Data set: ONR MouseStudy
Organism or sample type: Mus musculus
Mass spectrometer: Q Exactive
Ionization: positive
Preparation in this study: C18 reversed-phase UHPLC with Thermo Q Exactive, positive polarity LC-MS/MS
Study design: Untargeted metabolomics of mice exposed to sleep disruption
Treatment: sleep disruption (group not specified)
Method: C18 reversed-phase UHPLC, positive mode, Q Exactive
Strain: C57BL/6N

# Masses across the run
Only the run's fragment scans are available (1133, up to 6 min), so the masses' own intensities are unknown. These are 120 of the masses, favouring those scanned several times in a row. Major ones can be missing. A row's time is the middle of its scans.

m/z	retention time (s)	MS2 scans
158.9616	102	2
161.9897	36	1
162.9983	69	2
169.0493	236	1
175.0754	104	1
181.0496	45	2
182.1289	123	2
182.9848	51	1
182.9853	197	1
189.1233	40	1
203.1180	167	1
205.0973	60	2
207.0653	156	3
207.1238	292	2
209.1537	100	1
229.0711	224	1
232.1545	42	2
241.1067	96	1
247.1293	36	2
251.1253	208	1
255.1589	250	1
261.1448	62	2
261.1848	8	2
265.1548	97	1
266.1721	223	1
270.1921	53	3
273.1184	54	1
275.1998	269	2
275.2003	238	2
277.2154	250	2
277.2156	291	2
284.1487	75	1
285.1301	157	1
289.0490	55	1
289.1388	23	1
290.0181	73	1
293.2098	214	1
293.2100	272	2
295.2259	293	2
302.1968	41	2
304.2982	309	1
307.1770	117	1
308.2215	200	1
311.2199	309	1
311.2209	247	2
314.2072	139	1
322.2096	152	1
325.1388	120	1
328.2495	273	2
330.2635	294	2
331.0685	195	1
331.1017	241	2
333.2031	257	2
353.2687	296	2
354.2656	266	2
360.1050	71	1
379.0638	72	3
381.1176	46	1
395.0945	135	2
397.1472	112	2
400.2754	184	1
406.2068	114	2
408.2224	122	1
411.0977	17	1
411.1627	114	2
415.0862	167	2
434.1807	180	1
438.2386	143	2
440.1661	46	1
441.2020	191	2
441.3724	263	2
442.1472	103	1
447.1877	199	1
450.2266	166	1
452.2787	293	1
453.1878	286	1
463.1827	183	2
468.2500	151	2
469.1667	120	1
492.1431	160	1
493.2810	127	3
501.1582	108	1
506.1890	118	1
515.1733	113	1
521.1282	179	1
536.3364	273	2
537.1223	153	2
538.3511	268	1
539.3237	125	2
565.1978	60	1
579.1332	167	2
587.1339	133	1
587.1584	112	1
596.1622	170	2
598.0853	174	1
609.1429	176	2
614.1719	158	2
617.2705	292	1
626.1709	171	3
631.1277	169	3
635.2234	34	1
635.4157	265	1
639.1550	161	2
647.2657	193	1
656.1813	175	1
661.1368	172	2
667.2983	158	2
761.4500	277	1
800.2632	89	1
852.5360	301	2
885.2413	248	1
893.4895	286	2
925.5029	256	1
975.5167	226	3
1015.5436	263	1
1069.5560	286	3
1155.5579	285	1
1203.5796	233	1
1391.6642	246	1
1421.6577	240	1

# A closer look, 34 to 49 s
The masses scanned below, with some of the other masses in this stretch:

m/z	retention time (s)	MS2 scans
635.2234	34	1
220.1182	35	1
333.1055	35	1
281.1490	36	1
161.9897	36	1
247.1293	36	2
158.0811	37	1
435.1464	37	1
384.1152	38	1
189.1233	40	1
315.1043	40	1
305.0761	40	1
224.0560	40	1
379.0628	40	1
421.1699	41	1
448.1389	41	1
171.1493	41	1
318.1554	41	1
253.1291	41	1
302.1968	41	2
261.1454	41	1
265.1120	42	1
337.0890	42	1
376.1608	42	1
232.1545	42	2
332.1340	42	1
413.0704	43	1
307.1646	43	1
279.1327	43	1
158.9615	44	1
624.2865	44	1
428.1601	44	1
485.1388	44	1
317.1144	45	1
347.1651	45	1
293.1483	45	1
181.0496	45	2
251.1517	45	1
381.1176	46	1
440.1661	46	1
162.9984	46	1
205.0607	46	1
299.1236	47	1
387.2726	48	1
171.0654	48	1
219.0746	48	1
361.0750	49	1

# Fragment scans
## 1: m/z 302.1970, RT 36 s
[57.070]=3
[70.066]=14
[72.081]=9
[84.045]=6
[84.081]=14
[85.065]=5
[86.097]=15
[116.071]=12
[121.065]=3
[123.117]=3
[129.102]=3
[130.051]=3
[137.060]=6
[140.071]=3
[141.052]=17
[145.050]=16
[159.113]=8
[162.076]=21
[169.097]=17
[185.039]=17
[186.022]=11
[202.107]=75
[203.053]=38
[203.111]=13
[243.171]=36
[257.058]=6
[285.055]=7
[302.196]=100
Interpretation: [M+H]+ of C15H27NO5; best candidate, uncertain: CC1(C)CC(OC(=O)CCC(=O)O)CC(C)(C)N1CCO. This scan alone may not settle the call. Confidence 0.56.
Peak assignments:
302.196: C15H28NO5+ precursor
202.107: C9H16NO4+
162.076: C6H12NO4+
145.050: C6H9O4+
137.060: C8H9O2+
123.117: C9H15+
116.071: C5H10NO2+
86.097: C5H12N+
85.065: C5H9O+
84.081: C5H10N+
84.045: C4H6NO+
72.081: C4H10N+
70.066: C4H8N+
Possible structures for C15H27NO5 [M+H]+ (probability):
0.56 CC1(C)CC(OC(=O)CCC(=O)O)CC(C)(C)N1CCO
0.44 something else

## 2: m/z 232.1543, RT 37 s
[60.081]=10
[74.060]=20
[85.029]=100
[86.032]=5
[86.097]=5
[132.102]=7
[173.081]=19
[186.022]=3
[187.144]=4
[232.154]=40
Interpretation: [M+H]+ of CAR 4:0, C11H21NO4; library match, given at the level the spectrum supports. Compound class: acylcarnitine.
Peak assignments:
232.154: C11H22NO4+ precursor
173.081: C8H13O4+ (C3H9N lost)
85.029: C4H5O2+
60.081: C3H10N+

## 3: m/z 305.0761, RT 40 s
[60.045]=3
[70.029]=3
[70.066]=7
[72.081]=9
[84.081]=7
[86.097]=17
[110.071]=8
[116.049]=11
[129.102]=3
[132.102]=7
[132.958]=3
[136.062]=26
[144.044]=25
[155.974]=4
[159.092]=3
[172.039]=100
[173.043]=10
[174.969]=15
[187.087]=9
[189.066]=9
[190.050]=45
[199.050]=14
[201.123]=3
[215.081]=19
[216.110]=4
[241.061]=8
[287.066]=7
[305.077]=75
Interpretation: C14H13N2O6+; most likely C14H12N2O6 as [M+H]+. No structure assigned. Confidence 0.96. Class: Carboxylic acids and derivatives.
Peak assignments:
305.077: C14H13N2O6+ precursor
287.066: C14H11N2O5+ (H2O lost)
241.061: C13H9N2O3+ (CH2O2 + H2O lost)
215.081: C12H11N2O2+ (C2H2O4 lost)
199.050: C11H7N2O2+
190.050: C10H8NO3+
189.066: C10H9N2O2+
187.087: C11H11N2O+
172.039: C10H6NO2+
144.044: C9H6NO+
116.049: C8H6N+
70.066: C4H8N+

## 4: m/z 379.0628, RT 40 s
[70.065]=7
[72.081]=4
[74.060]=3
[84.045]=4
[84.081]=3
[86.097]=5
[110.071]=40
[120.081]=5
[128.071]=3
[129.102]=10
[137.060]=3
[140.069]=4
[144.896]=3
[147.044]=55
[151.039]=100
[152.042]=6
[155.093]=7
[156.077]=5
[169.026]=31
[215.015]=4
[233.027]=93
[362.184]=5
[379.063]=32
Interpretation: Likely Coumaroyl + C6H9O8, O=C(C=Cc1ccc(O)cc1)OC(C(=O)O)C(O)C(O)C(O)C(=O)O (C15H16O10, [M+Na]+). Confidence 0.80.
Peak assignments:
379.063: C15H16NaO10+ precursor
233.027: C6H10NaO8+
215.015: C6H8NaO7+
169.026: C9H6NaO2+
151.039: C8H7O3+
147.044: C9H7O2+ coumaroyl acylium
Possible structures for C15H16O10 [M+Na]+ (probability):
0.80 Coumaroyl + C6H9O8, O=C(C=Cc1ccc(O)cc1)OC(C(=O)O)C(O)C(O)C(O)C(=O)O
0.20 something else

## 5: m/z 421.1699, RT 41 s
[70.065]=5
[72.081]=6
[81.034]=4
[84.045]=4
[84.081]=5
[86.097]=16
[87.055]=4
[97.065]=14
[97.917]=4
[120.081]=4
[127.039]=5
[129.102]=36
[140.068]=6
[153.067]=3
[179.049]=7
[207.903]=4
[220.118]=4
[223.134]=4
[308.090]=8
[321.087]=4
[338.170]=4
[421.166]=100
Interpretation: Mass differences fit C12H20O10 to 97.065. Low-mass fragments fit 120.081 C8H10N+, 87.055 C3H7N2O+, 86.097 C5H12N+, 84.081 C5H10N+, 84.045 C4H6NO+, 81.034 C5H5O+, 72.081 C4H10N+, 70.065 C4H8N+.

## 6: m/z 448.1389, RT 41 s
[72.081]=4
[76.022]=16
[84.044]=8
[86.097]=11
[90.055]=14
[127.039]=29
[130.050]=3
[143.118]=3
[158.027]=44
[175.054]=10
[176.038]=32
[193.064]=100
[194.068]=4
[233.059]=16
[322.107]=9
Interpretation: C17H26N3O9S+; most likely C17H25N3O9S as [M+H]+. No structure assigned. Confidence 0.91.
Peak assignments:
322.107: C11H20N3O6S+
176.038: C6H10NO3S+
158.027: C6H8NO2S+
127.039: C6H7O3+
90.055: C3H8NO2+
86.097: C5H12N+
84.044: C4H6NO+
76.022: C2H6NS+
72.081: C4H10N+

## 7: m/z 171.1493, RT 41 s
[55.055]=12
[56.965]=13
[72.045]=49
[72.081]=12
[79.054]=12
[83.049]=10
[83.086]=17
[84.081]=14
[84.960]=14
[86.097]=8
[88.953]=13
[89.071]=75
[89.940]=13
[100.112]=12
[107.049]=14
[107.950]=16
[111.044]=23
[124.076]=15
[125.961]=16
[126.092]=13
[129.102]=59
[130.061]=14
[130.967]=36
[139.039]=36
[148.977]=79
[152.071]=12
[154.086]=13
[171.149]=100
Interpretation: C9H19N2O+; most likely C9H18N2O as [M+H]+. No structure assigned.

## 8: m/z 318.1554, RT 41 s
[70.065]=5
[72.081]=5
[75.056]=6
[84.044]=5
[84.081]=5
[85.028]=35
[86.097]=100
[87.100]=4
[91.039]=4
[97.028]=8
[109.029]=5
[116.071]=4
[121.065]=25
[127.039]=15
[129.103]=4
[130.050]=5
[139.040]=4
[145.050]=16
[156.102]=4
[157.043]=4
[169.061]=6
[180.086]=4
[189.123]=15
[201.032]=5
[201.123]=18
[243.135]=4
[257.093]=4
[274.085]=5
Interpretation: Composition C14H24NO7+; not identified further. Confidence 1.00.
Peak assignments:
156.102: C8H14NO2+
145.050: C6H9O4+
127.039: C6H7O3+
121.065: C8H9O+
109.029: C6H5O2+
97.028: C5H5O2+
85.028: C4H5O2+

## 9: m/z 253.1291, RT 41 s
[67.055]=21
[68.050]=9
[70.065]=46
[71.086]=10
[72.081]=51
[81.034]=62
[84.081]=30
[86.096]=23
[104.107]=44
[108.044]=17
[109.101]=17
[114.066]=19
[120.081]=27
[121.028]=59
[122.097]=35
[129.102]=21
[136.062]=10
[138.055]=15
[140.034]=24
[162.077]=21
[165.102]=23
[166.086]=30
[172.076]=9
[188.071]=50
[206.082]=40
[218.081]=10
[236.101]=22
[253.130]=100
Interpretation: Tentative composition C11H17N4O3+. This scan alone may not settle the call. Confidence 0.72.
Peak assignments:
253.130: C11H17N4O3+ precursor
166.086: C9H12NO2+ (C2H5N3O lost)
165.102: C9H13N2O+ (C2H4N2O2 lost)
140.034: C6H6NO3+
138.055: C7H8NO2+
129.102: C6H13N2O+
122.097: C8H12N+
121.028: C7H5O2+
120.081: C8H10N+
114.066: C4H8N3O+
109.101: C8H13+
108.044: C6H6NO+
104.107: C5H14NO+
86.096: C5H12N+
84.081: C5H10N+
81.034: C5H5O+
72.081: C4H10N+
71.086: C5H11+
70.065: C4H8N+
68.050: C4H6N+
67.055: C5H7+

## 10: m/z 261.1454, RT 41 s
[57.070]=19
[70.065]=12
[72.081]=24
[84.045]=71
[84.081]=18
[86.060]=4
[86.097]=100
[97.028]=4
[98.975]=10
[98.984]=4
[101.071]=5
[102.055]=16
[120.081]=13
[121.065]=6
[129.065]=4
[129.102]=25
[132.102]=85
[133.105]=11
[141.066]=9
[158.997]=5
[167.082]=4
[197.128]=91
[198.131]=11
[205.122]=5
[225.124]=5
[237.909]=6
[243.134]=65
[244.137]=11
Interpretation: [M+H]+ of C11H20N2O5; a weak lead is Glu-Leu, CC(C)CC(NC(=O)C(N)CCC(=O)O)C(=O)O or something close to it. Confidence 0.52. Class: Carboxylic acids and derivatives.
Peak assignments:
243.134: C11H19N2O4+ (H2O lost)
225.124: C11H17N2O3+ (2 H2O lost)
197.128: C10H17N2O2+ (CH2O2 + H2O lost)
141.066: C6H9N2O2+
132.102: C6H14NO2+
129.102: C6H13N2O+
129.065: C5H9N2O2+
121.065: C8H9O+
120.081: C8H10N+
102.055: C4H8NO2+
101.071: C4H9N2O+
86.097: C5H12N+
84.081: C5H10N+
84.045: C4H6NO+
72.081: C4H10N+
70.065: C4H8N+
57.070: C4H9+
Possible structures for C11H20N2O5 [M+H]+ (probability):
0.23 Glu-Leu, CC(C)CC(NC(=O)C(N)CCC(=O)O)C(=O)O
0.77 something else

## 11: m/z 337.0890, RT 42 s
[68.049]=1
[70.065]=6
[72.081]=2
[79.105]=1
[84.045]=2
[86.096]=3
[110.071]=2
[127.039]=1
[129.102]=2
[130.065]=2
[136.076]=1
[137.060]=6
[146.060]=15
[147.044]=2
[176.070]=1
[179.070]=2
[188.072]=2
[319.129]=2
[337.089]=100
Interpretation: Low-mass fragments fit 130.065 C9H8N+, 127.039 C6H7O3+, 110.071 C5H8N3+, 86.096 C5H12N+, 84.045 C4H6NO+, 72.081 C4H10N+, 70.065 C4H8N+, 68.049 C4H6N+.

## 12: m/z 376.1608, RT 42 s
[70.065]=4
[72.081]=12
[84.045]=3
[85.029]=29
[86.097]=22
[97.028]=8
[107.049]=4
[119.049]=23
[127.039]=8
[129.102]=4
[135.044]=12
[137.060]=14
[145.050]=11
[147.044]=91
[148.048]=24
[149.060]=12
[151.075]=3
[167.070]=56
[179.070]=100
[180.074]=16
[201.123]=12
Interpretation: Composition C16H26NO9+; not identified further. Confidence 0.95.
Peak assignments:
179.070: C10H11O3+
167.070: C9H11O3+
149.060: C9H9O2+
147.044: C9H7O2+
145.050: C6H9O4+
137.060: C8H9O2+
135.044: C8H7O2+
127.039: C6H7O3+
119.049: C8H7O+
97.028: C5H5O2+
85.029: C4H5O2+

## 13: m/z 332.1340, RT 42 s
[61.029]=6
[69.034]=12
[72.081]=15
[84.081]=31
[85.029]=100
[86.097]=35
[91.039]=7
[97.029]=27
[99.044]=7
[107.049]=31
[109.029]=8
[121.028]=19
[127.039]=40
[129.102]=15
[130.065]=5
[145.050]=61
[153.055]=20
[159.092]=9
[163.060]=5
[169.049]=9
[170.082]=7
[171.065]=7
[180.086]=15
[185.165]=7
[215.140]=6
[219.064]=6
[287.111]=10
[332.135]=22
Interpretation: Composition C14H22NO8+; not identified further. Confidence 1.00.
Peak assignments:
332.135: C14H22NO8+ precursor
287.111: C13H19O7+ (CH3NO lost)
219.064: C12H11O4+
180.086: C6H14NO5+
171.065: C8H11O4+
170.082: C8H12NO3+
169.049: C8H9O4+
163.060: C6H11O5+
153.055: C8H9O3+
145.050: C6H9O4+
127.039: C6H7O3+
121.028: C7H5O2+
109.029: C6H5O2+
107.049: C7H7O+
99.044: C5H7O2+
97.029: C5H5O2+
91.039: C3H7O3+
85.029: C4H5O2+
69.034: C4H5O+
61.029: C2H5O2+

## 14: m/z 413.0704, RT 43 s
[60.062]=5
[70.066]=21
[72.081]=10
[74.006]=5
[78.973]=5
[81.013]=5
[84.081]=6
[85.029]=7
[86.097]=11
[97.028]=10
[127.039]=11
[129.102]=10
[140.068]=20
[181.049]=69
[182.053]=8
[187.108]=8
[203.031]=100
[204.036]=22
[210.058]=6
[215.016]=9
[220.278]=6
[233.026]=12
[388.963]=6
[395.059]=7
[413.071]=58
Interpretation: Low-mass fragments fit 86.097 C5H12N+, 85.029 C4H5O2+, 84.081 C5H10N+, 72.081 C4H10N+, 70.066 C4H8N+. Formula candidates: C11H18N4O11P+, score 0.29.

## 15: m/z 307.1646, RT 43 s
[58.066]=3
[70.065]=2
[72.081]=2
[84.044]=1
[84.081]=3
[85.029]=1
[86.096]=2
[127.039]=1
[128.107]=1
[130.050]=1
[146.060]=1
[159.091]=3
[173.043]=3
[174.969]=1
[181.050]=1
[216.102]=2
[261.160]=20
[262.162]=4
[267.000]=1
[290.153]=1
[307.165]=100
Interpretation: Composition C16H23N2O4+; not identified further. This scan alone may not settle the call. Confidence 0.93.
Peak assignments:
307.165: C16H23N2O4+ precursor
261.160: C15H21N2O2+ (CH2O2 lost)
216.102: C13H14NO2+ (C3H9NO2 lost)
159.091: C10H11N2+
146.060: C9H8NO+
127.039: C6H7O3+
86.096: C5H12N+
85.029: C4H5O2+
84.081: C5H10N+
84.044: C4H6NO+
72.081: C4H10N+
70.065: C4H8N+
58.066: C3H8N+

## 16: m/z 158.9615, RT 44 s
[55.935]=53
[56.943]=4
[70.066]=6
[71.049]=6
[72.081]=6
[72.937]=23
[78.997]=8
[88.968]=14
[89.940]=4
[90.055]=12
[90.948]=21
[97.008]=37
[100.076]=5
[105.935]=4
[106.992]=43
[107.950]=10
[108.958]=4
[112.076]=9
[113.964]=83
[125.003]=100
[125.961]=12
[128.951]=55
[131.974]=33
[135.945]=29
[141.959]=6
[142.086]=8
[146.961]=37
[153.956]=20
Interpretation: Reads as salt cluster ion. Confidence 0.80.

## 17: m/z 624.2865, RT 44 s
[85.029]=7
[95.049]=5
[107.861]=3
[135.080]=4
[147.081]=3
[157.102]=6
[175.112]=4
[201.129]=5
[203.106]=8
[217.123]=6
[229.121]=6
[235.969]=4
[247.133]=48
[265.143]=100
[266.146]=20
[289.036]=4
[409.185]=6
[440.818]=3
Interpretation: Tentative composition C27H46NO15+. Confidence 0.68.
Peak assignments:
289.036: C14H9O7+
265.143: C15H21O4+
247.133: C15H19O3+
217.123: C14H17O2+
203.106: C13H15O2+
157.102: C12H13+
95.049: C6H7O+
85.029: C4H5O2+

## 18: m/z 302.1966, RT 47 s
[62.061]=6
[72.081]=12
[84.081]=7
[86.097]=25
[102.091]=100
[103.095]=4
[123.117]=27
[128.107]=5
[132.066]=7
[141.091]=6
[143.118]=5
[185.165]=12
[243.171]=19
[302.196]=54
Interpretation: Tentative composition C15H28NO5+. Confidence 0.74.
Peak assignments:
302.196: C15H28NO5+ precursor
141.091: C8H13O2+
132.066: C5H10NO3+
128.107: C7H14NO+
123.117: C9H15+
102.091: C5H12NO+
86.097: C5H12N+
84.081: C5H10N+
72.081: C4H10N+
62.061: C2H8NO+
Possible structures for C15H27NO5 [M+H]+ (probability):
0.18 CC1(C)CC(OC(=O)CCC(=O)O)CC(C)(C)N1CCO
0.05 CCON1C(C)(C)CC(OC(=O)CCC(=O)O)CC1(C)C
0.77 something else

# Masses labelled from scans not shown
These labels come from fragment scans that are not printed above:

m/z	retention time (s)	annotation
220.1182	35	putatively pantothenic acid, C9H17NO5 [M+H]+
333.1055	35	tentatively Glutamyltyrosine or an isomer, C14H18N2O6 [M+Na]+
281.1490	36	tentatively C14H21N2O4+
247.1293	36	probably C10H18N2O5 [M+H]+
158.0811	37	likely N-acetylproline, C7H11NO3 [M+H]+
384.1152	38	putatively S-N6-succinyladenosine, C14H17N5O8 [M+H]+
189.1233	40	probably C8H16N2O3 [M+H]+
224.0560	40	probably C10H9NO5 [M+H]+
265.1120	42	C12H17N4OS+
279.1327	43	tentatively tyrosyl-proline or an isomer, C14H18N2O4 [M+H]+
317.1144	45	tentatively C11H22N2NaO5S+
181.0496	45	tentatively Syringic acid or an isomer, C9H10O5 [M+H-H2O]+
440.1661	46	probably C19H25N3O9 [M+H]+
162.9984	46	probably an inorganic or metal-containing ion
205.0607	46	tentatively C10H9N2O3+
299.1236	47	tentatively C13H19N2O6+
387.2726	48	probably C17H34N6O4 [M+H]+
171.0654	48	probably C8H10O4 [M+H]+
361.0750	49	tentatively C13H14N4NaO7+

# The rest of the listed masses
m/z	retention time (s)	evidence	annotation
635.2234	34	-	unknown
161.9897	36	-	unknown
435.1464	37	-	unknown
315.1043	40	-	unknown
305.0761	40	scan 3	probably C14H12N2O6 [M+H]+
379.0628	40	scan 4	likely Coumaroyl + C6H9O8, C15H16O10 [M+Na]+
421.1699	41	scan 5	unknown
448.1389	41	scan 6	probably C17H25N3O9S [M+H]+
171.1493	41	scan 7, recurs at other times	probably C9H18N2O [M+H]+ (perhaps background, or a peak's tail)
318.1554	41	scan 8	C14H24NO7+
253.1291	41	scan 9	tentatively C11H17N4O3+
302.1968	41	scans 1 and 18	tentatively CC1(C)CC(OC(=O)CCC(=O)O)CC(C)(C)N1CCO, C15H27NO5 [M+H]+, usually a lab contaminant
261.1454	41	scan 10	tentatively Glu-Leu or an isomer, C11H20N2O5 [M+H]+
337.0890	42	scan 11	unknown
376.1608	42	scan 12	C16H26NO9+
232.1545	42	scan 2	putatively CAR 4:0, C11H21NO4 [M+H]+
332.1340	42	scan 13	C14H22NO8+
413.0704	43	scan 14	unknown
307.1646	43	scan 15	probably C16H23N2O4+
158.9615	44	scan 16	probably a salt cluster ion
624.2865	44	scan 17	tentatively C27H46NO15+
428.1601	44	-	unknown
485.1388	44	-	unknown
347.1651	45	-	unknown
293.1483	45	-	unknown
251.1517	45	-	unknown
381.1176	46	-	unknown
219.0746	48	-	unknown